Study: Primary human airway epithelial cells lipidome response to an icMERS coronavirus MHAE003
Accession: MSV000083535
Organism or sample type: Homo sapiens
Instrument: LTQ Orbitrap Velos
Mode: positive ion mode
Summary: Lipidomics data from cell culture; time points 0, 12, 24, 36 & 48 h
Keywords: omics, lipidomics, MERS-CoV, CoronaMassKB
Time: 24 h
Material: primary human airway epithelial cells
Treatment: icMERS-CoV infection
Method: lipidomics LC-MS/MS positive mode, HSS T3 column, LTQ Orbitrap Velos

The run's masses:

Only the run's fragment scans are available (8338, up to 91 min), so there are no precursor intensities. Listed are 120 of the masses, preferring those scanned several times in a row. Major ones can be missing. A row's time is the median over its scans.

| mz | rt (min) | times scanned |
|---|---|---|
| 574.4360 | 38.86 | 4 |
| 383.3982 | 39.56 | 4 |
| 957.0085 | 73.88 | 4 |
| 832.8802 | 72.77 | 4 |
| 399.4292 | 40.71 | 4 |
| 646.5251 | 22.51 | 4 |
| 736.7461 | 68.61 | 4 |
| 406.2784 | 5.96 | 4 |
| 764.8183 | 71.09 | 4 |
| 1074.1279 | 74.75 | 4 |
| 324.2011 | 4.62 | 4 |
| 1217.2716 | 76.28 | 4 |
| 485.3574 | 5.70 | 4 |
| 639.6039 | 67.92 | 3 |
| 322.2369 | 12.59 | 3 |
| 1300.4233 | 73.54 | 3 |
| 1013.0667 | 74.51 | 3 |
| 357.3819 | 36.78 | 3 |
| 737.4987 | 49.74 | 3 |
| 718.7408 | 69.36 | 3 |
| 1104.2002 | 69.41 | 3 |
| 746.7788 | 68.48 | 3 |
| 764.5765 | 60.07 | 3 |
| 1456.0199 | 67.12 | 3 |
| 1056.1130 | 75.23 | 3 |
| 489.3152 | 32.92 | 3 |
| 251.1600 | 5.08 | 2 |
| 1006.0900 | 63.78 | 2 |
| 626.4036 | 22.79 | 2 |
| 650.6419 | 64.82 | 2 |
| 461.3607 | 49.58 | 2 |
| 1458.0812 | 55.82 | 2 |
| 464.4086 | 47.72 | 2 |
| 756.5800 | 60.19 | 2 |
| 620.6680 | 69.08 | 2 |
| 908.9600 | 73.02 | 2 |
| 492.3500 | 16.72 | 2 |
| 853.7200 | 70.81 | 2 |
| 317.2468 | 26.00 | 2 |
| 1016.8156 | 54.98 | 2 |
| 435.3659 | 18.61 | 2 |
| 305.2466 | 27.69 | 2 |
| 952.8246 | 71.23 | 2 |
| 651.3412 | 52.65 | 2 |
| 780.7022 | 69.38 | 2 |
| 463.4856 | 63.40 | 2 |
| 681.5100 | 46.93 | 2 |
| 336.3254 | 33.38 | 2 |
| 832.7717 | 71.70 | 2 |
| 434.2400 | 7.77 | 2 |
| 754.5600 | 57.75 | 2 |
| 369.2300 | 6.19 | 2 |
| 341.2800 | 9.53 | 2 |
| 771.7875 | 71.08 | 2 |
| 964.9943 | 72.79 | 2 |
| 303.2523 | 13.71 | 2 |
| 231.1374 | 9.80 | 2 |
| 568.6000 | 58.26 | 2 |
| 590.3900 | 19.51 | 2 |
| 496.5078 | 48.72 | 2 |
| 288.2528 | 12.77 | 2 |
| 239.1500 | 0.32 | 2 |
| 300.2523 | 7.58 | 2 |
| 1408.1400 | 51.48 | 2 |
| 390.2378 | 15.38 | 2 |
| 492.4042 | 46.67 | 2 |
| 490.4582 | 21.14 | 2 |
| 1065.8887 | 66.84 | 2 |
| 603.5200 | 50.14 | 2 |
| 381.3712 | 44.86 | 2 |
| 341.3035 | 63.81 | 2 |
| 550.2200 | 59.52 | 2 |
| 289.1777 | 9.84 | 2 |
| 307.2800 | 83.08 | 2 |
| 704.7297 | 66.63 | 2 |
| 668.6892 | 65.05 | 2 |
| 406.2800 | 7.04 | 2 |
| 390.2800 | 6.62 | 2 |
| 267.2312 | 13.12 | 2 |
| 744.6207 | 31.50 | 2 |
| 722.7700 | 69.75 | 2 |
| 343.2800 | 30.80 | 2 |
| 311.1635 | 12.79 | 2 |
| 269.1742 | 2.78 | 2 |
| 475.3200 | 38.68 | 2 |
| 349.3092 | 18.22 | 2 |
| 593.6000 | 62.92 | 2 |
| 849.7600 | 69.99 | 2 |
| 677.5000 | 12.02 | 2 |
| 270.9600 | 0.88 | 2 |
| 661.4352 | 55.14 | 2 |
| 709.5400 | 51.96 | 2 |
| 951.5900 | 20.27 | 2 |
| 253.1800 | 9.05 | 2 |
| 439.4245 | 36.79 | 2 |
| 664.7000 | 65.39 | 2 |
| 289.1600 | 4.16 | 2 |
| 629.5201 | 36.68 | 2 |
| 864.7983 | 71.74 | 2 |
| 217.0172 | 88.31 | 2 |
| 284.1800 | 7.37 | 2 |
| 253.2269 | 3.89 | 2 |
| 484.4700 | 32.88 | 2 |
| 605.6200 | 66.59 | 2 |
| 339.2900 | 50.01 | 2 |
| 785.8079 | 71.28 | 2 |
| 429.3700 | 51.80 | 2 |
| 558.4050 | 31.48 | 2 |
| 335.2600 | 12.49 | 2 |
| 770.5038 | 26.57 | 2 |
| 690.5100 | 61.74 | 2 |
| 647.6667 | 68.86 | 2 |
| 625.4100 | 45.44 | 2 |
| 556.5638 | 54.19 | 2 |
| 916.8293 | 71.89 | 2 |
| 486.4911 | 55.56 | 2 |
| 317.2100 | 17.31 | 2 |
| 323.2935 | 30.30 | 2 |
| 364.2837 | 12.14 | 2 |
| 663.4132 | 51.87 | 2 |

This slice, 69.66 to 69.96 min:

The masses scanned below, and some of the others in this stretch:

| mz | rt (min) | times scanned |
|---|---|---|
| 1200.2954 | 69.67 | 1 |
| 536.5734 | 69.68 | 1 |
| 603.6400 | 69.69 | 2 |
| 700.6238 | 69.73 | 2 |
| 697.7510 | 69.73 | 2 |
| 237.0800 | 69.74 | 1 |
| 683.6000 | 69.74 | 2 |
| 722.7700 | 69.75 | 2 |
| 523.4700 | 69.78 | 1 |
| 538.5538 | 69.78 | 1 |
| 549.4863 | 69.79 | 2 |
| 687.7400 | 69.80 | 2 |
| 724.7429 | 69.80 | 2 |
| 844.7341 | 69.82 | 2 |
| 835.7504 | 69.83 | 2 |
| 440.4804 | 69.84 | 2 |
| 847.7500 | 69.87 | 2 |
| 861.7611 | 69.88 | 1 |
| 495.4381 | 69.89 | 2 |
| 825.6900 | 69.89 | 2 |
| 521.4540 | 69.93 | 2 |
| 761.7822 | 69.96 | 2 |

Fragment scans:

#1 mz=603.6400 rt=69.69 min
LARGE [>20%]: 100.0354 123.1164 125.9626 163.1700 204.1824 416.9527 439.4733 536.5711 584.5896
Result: Tentative composition C42H83O+. A better scan would help confirm this.

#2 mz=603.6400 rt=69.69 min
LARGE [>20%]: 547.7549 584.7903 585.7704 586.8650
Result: Tentative composition C42H83O+. A better scan would help confirm this.

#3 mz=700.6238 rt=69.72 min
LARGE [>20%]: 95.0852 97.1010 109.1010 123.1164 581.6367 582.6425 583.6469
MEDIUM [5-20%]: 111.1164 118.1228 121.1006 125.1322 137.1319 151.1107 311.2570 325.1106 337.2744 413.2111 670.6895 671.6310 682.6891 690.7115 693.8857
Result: By mass alone: 137.1319 C10H17+, 125.1322 C9H17+, 123.1164 C9H15+, 121.1006 C9H13+, 118.1228 C6H16NO+, 111.1164 C8H15+, 109.1010 C8H13+, 97.1010 C7H13+, 95.0852 C7H11+.

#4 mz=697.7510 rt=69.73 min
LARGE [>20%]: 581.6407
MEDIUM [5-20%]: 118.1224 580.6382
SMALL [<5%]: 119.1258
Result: Likely inorganic or metal-containing ion. (p = 0.80)

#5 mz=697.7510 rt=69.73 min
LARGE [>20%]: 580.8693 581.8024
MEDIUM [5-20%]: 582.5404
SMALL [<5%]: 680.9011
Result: Likely inorganic or metal-containing ion. A better scan would help confirm this. (p = 0.78)

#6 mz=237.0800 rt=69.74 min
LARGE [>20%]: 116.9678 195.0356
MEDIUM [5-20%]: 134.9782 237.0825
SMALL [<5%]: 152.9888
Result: Likely inorganic or metal-containing ion. (p = 0.93)

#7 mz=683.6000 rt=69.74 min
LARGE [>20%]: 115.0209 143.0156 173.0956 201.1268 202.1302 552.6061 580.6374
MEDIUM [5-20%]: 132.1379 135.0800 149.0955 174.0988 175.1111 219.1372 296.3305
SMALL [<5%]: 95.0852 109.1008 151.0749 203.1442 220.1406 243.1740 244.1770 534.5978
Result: Tentatively octadecyl 3-(3-octadecoxy-3-oxopropyl)sulfanylpropanoate, CCCCCCCCCCCCCCCCCCOC(=O)CCSCCC(=O)OCCCCCCCCCCCCCCCCCC or a related isomer (C42H82O4S, [M+H]+). A better scan would help confirm this. (p = 0.50).
Peak assignments:
  m/z 219.1372 C14H19O2+
  m/z 201.1268 C14H17O+
  m/z 175.1111 C12H15O+
  m/z 173.0956 C12H13O+
  m/z 149.0955 C10H13O+
  m/z 143.0156 C6H7O2S+
  m/z 135.0800 C9H11O+
  m/z 115.0209 C5H7OS+

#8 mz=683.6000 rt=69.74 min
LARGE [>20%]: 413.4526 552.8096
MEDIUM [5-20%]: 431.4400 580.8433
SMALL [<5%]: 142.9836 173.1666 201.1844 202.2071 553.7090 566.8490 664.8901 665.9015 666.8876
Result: Tentative composition C42H83O4S+. A better scan would help confirm this.

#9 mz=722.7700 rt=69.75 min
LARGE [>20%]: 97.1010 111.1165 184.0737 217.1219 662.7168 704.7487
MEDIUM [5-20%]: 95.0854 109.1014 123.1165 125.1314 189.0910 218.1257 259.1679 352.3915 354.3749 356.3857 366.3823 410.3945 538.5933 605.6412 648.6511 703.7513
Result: Tentative composition C48H100NO2+. (p = 0.59).
Peak assignments:
  m/z 662.7168 C45H92NO+ (loss of C3H8O)
  m/z 538.5933 C36H76NO+ (loss of C12H24O)
  m/z 356.3857 C23H50NO+
  m/z 352.3915 C24H50N+
  m/z 125.1314 C9H17+
  m/z 123.1165 C9H15+
  m/z 111.1165 C8H15+
  m/z 109.1014 C8H13+
  m/z 97.1010 C7H13+
  m/z 95.0854 C7H11+

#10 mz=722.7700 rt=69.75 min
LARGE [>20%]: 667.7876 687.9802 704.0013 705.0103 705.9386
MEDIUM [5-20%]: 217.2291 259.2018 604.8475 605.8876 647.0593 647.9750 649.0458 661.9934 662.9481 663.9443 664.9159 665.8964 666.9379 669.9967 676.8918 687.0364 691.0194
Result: Tentative composition C48H100NO2+. A better scan would help confirm this.

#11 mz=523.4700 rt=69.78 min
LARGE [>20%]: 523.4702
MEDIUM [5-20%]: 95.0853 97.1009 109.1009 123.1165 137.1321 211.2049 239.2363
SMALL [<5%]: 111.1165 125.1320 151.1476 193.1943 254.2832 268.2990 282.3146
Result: Tentative composition C33H63O4+.
Peak assignments:
  m/z 523.4702 C33H63O4+ precursor
  m/z 239.2363 C16H31O+
  m/z 211.2049 C14H27O+
  m/z 193.1943 C14H25+
  m/z 151.1476 C11H19+
  m/z 137.1321 C10H17+
  m/z 125.1320 C9H17+
  m/z 123.1165 C9H15+
  m/z 111.1165 C8H15+
  m/z 109.1009 C8H13+
  m/z 97.1009 C7H13+
  m/z 95.0853 C7H11+

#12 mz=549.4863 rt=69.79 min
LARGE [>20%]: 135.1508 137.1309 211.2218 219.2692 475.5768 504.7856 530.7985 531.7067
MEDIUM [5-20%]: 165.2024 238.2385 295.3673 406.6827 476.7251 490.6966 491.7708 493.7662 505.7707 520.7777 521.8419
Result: The ion is C35H65O4+. A better scan would help confirm this.

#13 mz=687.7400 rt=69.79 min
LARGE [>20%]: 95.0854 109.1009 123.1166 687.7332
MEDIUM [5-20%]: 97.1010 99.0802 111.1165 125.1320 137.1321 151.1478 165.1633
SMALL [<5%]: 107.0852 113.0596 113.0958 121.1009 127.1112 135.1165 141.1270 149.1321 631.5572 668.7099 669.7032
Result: By mass alone: 165.1633 C12H21+, 151.1478 C11H19+, 149.1321 C11H17+, 137.1321 C10H17+, 135.1165 C10H15+, 125.1320 C9H17+, 123.1166 C9H15+, 121.1009 C9H13+, 111.1165 C8H15+, 109.1009 C8H13+, 107.0852 C8H11+, 97.1010 C7H13+, 95.0854 C7H11+. Ranked ion formulas (unconfirmed): C48H95O+ 0.10.

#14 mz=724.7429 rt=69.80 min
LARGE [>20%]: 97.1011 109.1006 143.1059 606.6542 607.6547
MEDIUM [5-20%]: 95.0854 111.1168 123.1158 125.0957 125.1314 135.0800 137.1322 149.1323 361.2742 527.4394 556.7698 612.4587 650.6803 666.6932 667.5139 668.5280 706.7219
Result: By mass alone: 149.1323 C11H17+, 137.1322 C10H17+, 125.1314 C9H17+, 111.1168 C8H15+, 109.1006 C8H13+, 97.1011 C7H13+, 95.0854 C7H11+.

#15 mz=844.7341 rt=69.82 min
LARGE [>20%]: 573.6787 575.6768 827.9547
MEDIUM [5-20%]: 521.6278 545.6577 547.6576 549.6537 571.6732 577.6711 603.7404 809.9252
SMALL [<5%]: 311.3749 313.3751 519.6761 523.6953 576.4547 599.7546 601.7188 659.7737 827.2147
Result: The ion is C53H98NO6+. A better scan would help confirm this.

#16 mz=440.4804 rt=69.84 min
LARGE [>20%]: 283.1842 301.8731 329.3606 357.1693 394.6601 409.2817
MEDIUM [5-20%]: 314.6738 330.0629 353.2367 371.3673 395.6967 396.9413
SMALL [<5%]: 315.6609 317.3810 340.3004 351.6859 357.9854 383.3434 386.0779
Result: The ion is C29H62NO+. A better scan would help confirm this. Some main peaks are unassigned, so the spectrum may be mixed.

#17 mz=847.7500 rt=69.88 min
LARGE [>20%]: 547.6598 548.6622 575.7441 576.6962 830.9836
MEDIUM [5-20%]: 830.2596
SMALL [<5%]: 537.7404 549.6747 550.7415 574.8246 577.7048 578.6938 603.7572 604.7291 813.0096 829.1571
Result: Tentative composition C53H100NO6+. The selected precursor is its M+1 isotope peak.

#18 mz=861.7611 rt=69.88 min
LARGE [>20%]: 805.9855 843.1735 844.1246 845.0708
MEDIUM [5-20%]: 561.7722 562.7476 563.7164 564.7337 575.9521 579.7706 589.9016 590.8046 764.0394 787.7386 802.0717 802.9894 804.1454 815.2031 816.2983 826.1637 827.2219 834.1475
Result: Tentative composition C53H101N2O6+. This ion alone may not settle the call.

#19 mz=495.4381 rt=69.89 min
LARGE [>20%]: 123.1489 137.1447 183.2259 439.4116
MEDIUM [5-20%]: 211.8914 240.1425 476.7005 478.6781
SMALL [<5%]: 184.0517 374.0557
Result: The ion is C31H59O4+. A better scan would help confirm this.

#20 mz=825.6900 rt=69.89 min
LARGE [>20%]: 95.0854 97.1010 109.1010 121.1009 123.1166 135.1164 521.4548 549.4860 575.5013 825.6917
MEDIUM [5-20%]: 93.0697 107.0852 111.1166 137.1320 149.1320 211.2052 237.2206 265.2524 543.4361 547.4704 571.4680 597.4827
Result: Likely formula C51H94O6 ([M+Na]+, ion C51H94NaO6+). (p = 0.89). Class: Glycerolipids.
Peak assignments:
  m/z 825.6917 C51H94NaO6+ precursor
  m/z 597.4827 C37H66NaO4+
  m/z 265.2524 C18H33O+
  m/z 237.2206 C16H29O+
  m/z 211.2052 C14H27O+
  m/z 149.1320 C11H17+
  m/z 137.1320 C10H17+
  m/z 135.1164 C10H15+
  m/z 123.1166 C9H15+
  m/z 121.1009 C9H13+
  m/z 111.1166 C8H15+
  m/z 109.1010 C8H13+
  m/z 107.0852 C8H11+
  m/z 97.1010 C7H13+
  m/z 95.0854 C7H11+
  m/z 93.0697 C7H9+

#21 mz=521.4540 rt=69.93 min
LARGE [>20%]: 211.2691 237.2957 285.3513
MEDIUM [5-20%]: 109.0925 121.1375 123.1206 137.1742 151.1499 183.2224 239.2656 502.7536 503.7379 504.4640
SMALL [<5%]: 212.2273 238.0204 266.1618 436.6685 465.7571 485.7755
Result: The ion is C33H61O4+. A better scan would help confirm this.

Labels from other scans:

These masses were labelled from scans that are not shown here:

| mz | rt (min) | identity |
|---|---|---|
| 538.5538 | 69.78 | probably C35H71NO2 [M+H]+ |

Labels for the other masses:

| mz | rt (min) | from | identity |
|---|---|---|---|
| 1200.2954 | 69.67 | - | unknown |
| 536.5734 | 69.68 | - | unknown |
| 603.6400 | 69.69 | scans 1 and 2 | tentatively C42H83O+ |
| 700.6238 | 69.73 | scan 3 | unknown |
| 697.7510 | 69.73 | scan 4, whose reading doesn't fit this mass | unknown |
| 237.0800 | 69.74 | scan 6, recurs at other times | probably an inorganic or metal-containing ion (perhaps background, or a peak's tail) |
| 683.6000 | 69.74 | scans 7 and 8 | tentatively octadecyl 3-(3-octadecoxy-3-oxopropyl)sulfanylpropanoate or an isomer, C42H82O4S [M+H]+, usually a lab contaminant |
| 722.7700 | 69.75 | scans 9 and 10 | tentatively C48H100NO2+ |
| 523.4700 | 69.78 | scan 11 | tentatively C33H63O4+ |
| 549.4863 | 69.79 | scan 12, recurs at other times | probably C35H65O4+ (perhaps background, or a peak's tail) |
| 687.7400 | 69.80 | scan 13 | unknown |
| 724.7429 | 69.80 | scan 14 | unknown |
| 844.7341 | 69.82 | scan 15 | probably C53H98NO6+ |
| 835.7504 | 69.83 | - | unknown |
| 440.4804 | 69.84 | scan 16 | probably C29H62NO+ (the spectrum may be mixed) |
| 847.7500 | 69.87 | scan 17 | perhaps an isotope peak of C53H100NO6+ |
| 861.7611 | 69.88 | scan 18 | tentatively C53H101N2O6+ |
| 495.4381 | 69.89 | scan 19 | probably C31H59O4+ |
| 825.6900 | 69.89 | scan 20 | probably C51H94O6 [M+Na]+ |
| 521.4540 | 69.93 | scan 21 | probably C33H61O4+ |
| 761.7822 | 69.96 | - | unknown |